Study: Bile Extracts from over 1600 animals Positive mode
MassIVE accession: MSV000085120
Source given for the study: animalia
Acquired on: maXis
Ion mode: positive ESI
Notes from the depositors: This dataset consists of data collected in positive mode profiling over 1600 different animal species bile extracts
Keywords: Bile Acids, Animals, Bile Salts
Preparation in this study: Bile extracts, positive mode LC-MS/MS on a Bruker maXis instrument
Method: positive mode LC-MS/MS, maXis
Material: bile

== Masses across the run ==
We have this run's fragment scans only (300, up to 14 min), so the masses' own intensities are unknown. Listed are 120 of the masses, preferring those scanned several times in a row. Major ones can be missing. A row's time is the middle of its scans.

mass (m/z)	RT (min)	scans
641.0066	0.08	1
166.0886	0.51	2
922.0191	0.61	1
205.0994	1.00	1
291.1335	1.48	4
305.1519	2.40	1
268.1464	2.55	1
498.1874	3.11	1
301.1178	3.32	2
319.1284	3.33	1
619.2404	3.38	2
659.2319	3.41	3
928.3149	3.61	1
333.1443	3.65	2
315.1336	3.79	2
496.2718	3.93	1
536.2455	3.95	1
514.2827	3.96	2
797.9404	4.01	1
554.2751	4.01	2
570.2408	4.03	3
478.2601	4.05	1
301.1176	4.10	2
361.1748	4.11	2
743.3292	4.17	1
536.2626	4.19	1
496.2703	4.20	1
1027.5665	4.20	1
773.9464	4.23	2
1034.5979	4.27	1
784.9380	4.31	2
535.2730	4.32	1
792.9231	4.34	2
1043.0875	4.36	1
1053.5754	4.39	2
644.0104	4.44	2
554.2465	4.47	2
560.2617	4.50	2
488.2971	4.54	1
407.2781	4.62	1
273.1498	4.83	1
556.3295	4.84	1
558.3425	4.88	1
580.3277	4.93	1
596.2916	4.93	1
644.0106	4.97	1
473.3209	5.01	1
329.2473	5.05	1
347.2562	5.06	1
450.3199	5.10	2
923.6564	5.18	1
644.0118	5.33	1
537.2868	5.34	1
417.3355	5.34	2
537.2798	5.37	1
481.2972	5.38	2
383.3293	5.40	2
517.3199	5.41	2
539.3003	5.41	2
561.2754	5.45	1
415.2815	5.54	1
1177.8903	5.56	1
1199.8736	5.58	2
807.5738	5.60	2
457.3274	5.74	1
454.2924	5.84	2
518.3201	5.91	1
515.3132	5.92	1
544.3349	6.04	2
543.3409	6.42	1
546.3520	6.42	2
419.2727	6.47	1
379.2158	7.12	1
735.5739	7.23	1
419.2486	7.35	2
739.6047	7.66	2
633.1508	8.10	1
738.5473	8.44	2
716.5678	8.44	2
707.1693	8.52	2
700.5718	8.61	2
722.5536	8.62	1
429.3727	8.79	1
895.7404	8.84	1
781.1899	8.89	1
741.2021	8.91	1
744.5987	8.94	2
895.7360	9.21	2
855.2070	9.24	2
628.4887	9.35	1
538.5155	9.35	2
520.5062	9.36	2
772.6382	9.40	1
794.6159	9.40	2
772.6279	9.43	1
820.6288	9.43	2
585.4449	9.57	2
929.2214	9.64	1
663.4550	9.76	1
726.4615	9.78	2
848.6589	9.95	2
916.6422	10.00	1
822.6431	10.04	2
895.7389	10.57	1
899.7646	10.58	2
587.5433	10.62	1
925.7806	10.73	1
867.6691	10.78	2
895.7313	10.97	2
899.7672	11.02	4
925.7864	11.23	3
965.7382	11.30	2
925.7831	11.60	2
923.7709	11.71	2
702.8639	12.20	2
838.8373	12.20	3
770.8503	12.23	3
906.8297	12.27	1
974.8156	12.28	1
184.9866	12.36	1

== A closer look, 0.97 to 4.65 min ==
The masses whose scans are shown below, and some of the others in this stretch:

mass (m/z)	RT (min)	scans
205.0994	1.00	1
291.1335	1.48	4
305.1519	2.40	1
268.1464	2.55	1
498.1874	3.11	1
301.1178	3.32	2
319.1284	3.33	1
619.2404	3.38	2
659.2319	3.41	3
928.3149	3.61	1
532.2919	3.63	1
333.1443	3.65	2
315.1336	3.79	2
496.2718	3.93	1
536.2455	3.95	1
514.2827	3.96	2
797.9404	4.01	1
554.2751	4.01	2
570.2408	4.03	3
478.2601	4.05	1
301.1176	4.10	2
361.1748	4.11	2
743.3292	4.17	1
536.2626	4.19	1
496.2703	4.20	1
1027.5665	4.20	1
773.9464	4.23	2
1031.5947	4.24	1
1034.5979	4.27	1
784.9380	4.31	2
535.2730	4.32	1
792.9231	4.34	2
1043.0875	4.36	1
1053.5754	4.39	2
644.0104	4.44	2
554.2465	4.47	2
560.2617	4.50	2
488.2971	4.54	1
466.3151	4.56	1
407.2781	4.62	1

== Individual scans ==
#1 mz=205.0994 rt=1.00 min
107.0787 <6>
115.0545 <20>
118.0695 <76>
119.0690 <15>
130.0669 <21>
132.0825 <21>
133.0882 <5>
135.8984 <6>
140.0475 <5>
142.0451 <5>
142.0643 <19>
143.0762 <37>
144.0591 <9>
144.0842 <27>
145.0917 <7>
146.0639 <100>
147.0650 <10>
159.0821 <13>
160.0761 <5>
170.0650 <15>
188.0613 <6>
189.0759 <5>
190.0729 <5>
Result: Likely formula C11H12N2O2 ([M+H]+, ion C11H13N2O2+). Some main peaks are unassigned, so the spectrum may be mixed.

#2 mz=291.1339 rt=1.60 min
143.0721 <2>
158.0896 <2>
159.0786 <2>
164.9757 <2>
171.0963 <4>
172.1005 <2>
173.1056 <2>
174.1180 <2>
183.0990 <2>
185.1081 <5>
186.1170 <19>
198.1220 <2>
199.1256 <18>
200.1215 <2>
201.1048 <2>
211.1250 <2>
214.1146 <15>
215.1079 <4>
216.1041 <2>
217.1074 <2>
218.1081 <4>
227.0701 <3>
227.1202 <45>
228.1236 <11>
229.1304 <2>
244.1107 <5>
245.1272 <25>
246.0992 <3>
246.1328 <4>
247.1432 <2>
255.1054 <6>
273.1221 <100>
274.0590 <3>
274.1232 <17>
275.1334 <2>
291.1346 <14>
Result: The ion is C15H19N2O4+. A better scan would help confirm this.

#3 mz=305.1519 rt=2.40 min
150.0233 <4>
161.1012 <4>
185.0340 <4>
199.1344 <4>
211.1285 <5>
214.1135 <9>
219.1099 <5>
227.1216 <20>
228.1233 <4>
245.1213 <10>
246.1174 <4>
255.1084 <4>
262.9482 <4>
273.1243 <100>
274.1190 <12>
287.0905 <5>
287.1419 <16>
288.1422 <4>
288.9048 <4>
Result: Precursor loses H2O to 287.1419, CH4O to 273.1243. Ranked ion formulas (unconfirmed): C13H25N2O4S+ 0.22.

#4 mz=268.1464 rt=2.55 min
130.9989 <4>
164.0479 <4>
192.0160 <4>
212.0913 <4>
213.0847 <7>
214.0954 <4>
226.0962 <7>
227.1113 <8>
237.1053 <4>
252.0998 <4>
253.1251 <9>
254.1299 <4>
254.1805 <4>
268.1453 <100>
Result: The ion is C16H18N3O+. A better scan would help confirm this.

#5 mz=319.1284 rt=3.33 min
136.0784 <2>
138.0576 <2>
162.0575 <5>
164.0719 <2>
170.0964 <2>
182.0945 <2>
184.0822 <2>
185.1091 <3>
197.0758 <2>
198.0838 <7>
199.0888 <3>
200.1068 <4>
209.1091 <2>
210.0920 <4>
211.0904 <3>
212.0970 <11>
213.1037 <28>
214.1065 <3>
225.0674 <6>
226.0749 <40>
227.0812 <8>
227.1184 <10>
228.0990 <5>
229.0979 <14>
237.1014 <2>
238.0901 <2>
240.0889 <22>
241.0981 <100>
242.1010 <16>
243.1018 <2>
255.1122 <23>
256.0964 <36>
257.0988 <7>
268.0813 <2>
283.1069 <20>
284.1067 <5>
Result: Likely formula C16H18N2O5 ([M+H]+, ion C16H19N2O5+). (p = 0.94).
Chance of each structure for C16H18N2O5 [M+H]+:
C=CC1=C(C)C(O)(C=C2NC(=O)C(CCC(=O)O)=C2C)NC1=O: 0.10
C=CC1=C(C)C(=O)NC1(O)C=C1NC(=O)C(CCC(=O)O)=C1C: 0.08
C=CC1=C(C)C(=O)NC1=CC1(O)NC(=O)C(CCC(=O)O)=C1C: 0.05
not listed: 0.77
Annotated peaks:
213.1037 C13H13N2O+
225.0674 C13H9N2O2+
227.1184 C14H15N2O+
229.0979 C13H13N2O2+
241.0981 C14H13N2O2+
255.1122 C15H15N2O2+
256.0964 C15H14NO3+
283.1069 C16H15N2O3+

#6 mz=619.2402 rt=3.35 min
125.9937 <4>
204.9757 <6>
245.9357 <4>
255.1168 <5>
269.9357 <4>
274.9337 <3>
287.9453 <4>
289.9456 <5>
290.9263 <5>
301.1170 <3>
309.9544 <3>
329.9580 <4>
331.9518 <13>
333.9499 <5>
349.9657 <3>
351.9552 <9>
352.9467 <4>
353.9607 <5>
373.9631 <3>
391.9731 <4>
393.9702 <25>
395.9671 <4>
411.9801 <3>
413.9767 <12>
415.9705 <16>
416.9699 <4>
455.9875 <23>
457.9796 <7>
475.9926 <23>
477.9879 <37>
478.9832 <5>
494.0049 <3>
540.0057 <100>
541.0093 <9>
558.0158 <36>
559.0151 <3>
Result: Tentative composition C30H37N2O12+. What was isolated is the M+2 isotope of that ion.

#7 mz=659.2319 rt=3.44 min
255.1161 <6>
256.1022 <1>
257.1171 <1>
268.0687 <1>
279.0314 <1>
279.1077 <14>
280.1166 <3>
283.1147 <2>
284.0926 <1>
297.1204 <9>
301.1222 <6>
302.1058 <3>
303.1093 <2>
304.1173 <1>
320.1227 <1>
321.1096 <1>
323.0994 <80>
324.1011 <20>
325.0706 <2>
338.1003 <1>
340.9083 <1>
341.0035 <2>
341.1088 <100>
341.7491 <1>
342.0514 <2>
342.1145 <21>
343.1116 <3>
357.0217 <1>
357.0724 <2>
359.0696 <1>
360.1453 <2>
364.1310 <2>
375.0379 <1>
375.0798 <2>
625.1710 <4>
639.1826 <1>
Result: Comes out with scan 5, and together they fit one molecule, C16H18N2O5, as [M+H]+ there and [2M+Na]+ here. So this ion is probably C32H36N4NaO10+.

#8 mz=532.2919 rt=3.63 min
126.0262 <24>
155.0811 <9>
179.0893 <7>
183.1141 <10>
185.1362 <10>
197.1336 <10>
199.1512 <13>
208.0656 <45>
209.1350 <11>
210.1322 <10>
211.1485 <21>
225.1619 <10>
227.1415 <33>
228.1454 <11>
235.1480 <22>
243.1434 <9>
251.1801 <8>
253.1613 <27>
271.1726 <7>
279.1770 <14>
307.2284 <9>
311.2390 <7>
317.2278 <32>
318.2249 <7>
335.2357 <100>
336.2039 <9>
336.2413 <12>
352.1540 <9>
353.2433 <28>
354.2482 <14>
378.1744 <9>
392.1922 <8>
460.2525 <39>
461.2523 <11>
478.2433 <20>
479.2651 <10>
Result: Likely formula C26H45NO8S ([M+H]+, ion C26H46NO8S+). (p = 0.95). Class: Steroids and steroid derivatives.
Chance of each structure for C26H45NO8S [M+H]+:
CC(CCC(=O)NCCS(=O)(=O)O)C1CCC2(O)C3C(O)CC4CC(O)CC(O)C4(C)C3CCC12C: 0.04
CC(CCC(=O)NCCS(=O)(=O)O)C1CCC2C3C(O)C(O)C4CC(O)CCC4(C)C3CC(O)C12C (in silico): 0.03
CC(CCC(=O)NCCS(=O)(=O)O)C1CCC2C3C(O)CC4CC(O)CC(O)C4(C)C3CC(O)C12C (in silico): 0.03
not listed: 0.90
Annotated peaks:
179.0893 C11H15S+
185.1362 C11H21S+
199.1512 C12H23S+
209.1350 C13H21S+
211.1485 C16H19+
225.1619 C17H21+
227.1415 C16H19O+
235.1480 C18H19+
253.1613 C15H25OS+
271.1726 C15H27O2S+
279.1770 C17H27OS+
311.2390 C19H35OS+
335.2357 C24H31O+
336.2039 C15H30NO7+
460.2525 C26H38NO4S+
461.2523 C23H41O7S+
478.2433 C22H40NO8S+
479.2651 C23H43O8S+

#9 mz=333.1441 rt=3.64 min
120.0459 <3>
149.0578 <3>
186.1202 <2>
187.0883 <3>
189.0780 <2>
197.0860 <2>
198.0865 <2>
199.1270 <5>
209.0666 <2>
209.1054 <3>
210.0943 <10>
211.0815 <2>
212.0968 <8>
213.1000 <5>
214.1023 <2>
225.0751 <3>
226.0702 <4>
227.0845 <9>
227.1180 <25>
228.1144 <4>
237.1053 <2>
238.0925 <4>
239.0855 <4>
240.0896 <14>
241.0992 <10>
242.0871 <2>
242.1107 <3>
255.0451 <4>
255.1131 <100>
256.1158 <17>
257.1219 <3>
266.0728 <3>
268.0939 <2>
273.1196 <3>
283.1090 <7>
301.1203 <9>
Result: Likely formula C17H20N2O5 ([M+H]+, ion C17H21N2O5+). (p = 0.88).
Annotated peaks:
227.1180 C14H15N2O+
255.1131 C15H15N2O2+
283.1090 C16H15N2O3+
301.1203 C16H17N2O4+

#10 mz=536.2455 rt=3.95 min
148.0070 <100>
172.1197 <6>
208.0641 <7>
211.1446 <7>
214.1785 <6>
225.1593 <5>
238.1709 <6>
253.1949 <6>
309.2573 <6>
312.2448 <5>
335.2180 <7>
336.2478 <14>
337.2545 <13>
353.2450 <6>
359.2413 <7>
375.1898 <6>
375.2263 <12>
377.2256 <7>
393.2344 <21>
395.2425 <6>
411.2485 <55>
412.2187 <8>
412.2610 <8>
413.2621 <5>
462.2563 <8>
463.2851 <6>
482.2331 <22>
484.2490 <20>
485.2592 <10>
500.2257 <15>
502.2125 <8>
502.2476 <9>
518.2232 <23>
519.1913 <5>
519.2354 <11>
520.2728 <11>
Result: Tentative composition C26H43KNO6S+. Another ion of the same compound would help confirm this. (p = 0.83).
Annotated peaks:
148.0070 C4H6NO3S+
208.0641 C7H14NO4S+
211.1446 C11H24KO+
214.1785 C12H24NO2+
225.1593 C12H26KO+
375.1898 C20H32KO4+
375.2263 C21H36KO3+
500.2257 C26H39KNO4S+

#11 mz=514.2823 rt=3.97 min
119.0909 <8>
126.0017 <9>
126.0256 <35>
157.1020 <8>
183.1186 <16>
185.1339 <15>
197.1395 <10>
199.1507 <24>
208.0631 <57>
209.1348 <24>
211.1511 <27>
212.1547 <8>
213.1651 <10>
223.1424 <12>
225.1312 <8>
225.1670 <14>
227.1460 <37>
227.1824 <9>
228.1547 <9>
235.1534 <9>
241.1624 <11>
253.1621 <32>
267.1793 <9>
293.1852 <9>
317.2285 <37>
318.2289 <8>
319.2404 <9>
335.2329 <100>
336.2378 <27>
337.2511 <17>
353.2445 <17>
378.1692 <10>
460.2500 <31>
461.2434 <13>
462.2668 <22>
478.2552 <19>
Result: The ion is C26H44NO7S+. (p = 1.00). Class: Steroids and steroid derivatives.
Annotated peaks:
157.1020 C12H13+
183.1186 C11H19S+
199.1507 C12H23S+
208.0631 C7H14NO4S+
209.1348 C13H21S+
211.1511 C13H23S+
225.1670 C14H25S+
227.1460 C13H23OS+
227.1824 C14H27S+
241.1624 C14H25OS+
319.2404 C24H31+
337.2511 C24H33O+
353.2445 C24H33O2+
460.2500 C26H38NO4S+

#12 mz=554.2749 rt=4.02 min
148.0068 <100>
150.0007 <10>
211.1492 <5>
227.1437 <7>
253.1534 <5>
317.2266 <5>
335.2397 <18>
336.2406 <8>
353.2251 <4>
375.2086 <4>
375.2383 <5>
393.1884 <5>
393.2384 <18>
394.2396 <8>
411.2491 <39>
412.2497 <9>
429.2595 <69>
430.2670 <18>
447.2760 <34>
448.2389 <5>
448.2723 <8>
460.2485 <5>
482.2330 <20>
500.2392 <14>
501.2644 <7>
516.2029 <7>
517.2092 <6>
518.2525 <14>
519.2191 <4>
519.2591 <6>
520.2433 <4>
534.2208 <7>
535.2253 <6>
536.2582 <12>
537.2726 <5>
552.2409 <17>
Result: The ion is C26H45NNaO8S+. (p = 0.99). Class: Steroids and steroid derivatives.
Annotated peaks:
148.0068 C4H6NO3S+
253.1534 C16H22NaO+
429.2595 C24H38NaO5+
448.2389 C21H38NO7S+

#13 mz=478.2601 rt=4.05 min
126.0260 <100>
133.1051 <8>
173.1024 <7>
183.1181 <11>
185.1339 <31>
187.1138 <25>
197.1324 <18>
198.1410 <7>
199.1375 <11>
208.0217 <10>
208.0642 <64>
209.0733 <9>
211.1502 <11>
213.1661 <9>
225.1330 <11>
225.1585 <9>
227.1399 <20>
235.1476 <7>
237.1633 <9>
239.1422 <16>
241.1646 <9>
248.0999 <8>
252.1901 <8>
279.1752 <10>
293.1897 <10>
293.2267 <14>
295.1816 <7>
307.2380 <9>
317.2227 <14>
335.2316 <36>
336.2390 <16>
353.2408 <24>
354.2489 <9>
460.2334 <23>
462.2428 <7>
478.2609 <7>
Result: The ion is C26H40NO5S+. (p = 0.99). Class: Steroids and steroid derivatives.
Annotated peaks:
133.1051 C7H17S+
183.1181 C14H15+
187.1138 C10H19OS+
197.1324 C15H17+
208.0642 C7H14NO4S+
211.1502 C13H23S+
213.1661 C13H25S+
235.1476 C18H19+
237.1633 C18H21+
239.1422 C17H19O+
293.1897 C21H25O+
354.2489 C20H36NO2S+
478.2609 C26H40NO5S+ precursor

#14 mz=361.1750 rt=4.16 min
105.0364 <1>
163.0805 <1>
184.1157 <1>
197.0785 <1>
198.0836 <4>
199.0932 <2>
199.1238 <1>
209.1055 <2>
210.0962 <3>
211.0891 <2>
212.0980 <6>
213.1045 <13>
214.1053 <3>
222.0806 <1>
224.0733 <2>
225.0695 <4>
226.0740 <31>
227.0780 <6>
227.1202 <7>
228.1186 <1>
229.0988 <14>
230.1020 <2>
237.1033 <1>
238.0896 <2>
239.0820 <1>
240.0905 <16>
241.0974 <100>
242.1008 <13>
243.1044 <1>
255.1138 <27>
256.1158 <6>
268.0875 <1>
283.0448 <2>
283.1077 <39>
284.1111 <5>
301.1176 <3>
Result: Likely formula C19H24N2O5 ([M+H]+, ion C19H25N2O5+). (p = 0.92).
Annotated peaks:
241.0974 C14H13N2O2+
255.1138 C15H15N2O2+
283.1077 C16H15N2O3+

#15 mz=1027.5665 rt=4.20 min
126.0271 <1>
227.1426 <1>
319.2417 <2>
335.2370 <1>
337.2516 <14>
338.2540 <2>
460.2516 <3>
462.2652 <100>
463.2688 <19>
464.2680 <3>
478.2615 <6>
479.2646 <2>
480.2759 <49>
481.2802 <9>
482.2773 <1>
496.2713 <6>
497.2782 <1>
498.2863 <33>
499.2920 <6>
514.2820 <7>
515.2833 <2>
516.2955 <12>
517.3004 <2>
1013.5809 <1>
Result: Tentative composition C52H87N2O14S2+. (p = 0.62) Class: Steroids and steroid derivatives.

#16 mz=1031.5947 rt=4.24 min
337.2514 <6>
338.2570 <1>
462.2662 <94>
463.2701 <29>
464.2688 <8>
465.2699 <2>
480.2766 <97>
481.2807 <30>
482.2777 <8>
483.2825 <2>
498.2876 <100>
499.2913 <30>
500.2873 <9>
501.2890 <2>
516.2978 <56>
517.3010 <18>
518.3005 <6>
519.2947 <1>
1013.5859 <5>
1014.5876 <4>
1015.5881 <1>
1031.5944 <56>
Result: The ion is C52H91N2O14S2+. (p = 1.00). Class: Steroids and steroid derivatives.
Annotated peaks:
1013.5859 C52H89N2O13S2+
1031.5944 C52H91N2O14S2+ precursor

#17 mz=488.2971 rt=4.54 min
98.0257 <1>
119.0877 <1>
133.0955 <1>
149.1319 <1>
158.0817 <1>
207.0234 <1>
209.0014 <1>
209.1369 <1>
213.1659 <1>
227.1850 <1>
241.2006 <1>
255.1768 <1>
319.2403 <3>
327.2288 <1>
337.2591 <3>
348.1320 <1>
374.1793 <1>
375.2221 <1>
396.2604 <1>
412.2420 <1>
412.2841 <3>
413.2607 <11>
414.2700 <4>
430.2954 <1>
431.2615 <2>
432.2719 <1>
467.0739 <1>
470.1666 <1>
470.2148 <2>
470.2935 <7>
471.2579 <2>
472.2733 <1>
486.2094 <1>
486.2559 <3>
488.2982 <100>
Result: The ion is C26H43NNaO6+.

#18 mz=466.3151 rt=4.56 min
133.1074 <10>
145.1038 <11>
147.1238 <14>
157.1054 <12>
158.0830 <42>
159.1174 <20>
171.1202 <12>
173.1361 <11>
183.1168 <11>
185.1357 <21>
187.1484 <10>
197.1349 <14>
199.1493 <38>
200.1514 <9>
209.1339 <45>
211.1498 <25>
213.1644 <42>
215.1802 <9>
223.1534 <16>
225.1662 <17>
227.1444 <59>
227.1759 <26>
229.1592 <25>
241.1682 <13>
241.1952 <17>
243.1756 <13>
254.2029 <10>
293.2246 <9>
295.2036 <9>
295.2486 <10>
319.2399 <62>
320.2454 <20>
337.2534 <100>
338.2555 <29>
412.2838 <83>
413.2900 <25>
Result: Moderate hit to glycocholic acid, CC(CCC(=O)NCC(=O)O)C1CCC2C3C(O)CC4CC(O)CCC4(C)C3CC(O)C12C; C26H43NO6 as [M+H]+. The formula is firmer than the structure. Belongs to Lipids and lipid-like molecules / Steroids and steroid derivatives.
Annotated peaks:
159.1174 C12H15+
183.1168 C14H15+
187.1484 C14H19+
199.1493 C15H19+
209.1339 C16H17+
211.1498 C16H19+
213.1644 C16H21+
223.1534 C10H23O5+
227.1444 C16H19O+
229.1592 C16H21O+
241.1952 C18H25+
319.2399 C24H31+
337.2534 C24H33O+
412.2838 C26H38NO3+

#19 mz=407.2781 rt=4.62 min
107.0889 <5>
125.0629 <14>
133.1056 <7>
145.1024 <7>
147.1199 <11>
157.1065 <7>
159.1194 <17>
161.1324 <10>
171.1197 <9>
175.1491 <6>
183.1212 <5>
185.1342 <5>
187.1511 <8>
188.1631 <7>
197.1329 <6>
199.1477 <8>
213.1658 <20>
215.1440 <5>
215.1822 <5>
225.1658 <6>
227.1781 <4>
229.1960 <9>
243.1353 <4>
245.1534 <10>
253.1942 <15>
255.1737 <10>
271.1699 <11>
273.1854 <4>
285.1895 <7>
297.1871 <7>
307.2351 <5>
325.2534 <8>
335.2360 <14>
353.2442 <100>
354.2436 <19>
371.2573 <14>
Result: Likely formula C24H38O5 ([M+H]+, ion C24H39O5+). (p = 0.76). Class: Steroids and steroid derivatives. A better scan would help confirm this.
Annotated peaks:
145.1024 C11H13+
161.1324 C12H17+
175.1491 C13H19+
197.1329 C15H17+
199.1477 C15H19+
215.1440 C15H19O+
227.1781 C17H23+
229.1960 C17H25+
245.1534 C16H21O2+
273.1854 C18H25O2+
325.2534 C23H33O+
335.2360 C24H31O+
353.2442 C24H33O2+
371.2573 C24H35O3+

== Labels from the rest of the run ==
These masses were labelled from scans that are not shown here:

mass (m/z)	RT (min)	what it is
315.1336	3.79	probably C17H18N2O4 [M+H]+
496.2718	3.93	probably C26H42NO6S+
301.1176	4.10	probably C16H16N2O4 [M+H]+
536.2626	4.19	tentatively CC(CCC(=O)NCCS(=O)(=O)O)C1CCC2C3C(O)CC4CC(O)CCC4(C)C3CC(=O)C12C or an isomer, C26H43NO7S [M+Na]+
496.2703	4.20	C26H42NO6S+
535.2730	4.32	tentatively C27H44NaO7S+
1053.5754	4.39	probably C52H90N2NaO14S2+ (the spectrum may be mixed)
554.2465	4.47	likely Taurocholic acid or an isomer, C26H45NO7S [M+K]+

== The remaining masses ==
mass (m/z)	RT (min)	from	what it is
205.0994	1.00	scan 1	probably C11H12N2O2 [M+H]+ (the spectrum may be mixed)
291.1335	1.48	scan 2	probably C15H19N2O4+
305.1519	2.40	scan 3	unassigned
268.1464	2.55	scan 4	probably C16H18N3O+
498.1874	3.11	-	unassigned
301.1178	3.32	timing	probably [M+H-H2O]+ of the molecule that gives 319.1284 (C16H18N2O5)
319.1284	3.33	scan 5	probably C16H18N2O5 [M+H]+
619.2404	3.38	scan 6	perhaps an isotope peak of C30H37N2O12+
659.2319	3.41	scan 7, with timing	probably [2M+Na]+ of the molecule that gives 319.1284 (C16H18N2O5)
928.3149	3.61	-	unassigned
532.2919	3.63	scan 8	probably C26H45NO8S [M+H]+
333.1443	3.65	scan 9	probably C17H20N2O5 [M+H]+
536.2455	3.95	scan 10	tentatively C26H43KNO6S+
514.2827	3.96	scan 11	C26H44NO7S+
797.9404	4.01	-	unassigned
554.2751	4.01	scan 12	C26H45NNaO8S+
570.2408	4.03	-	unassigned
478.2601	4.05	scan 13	C26H40NO5S+
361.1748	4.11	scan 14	probably C19H24N2O5 [M+H]+
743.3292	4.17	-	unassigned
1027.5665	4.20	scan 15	tentatively C52H87N2O14S2+
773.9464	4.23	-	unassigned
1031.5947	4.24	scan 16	C52H91N2O14S2+
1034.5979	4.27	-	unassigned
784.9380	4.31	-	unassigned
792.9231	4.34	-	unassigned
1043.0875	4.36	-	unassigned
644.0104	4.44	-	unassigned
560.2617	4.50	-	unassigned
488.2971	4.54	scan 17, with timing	probably [M+Na]+ of the molecule that gives 466.3151 (tentatively glycocholic acid or an isomer)
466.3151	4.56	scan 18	tentatively glycocholic acid or an isomer, C26H43NO6 [M+H]+
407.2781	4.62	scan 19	probably C24H38O5 [M+H]+

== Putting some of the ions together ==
- At 3.33 min, 3 masses probably come from one molecule, C16H18N2O5: 319.1284 [M+H]+, 301.1178 [M+H-H2O]+ and 659.2319 [2M+Na]+.
- At 4.56 min, 2 masses probably come from one molecule, tentatively glycocholic acid or an isomer (C26H43NO6): 466.3151 [M+H]+ and 488.2971 [M+Na]+.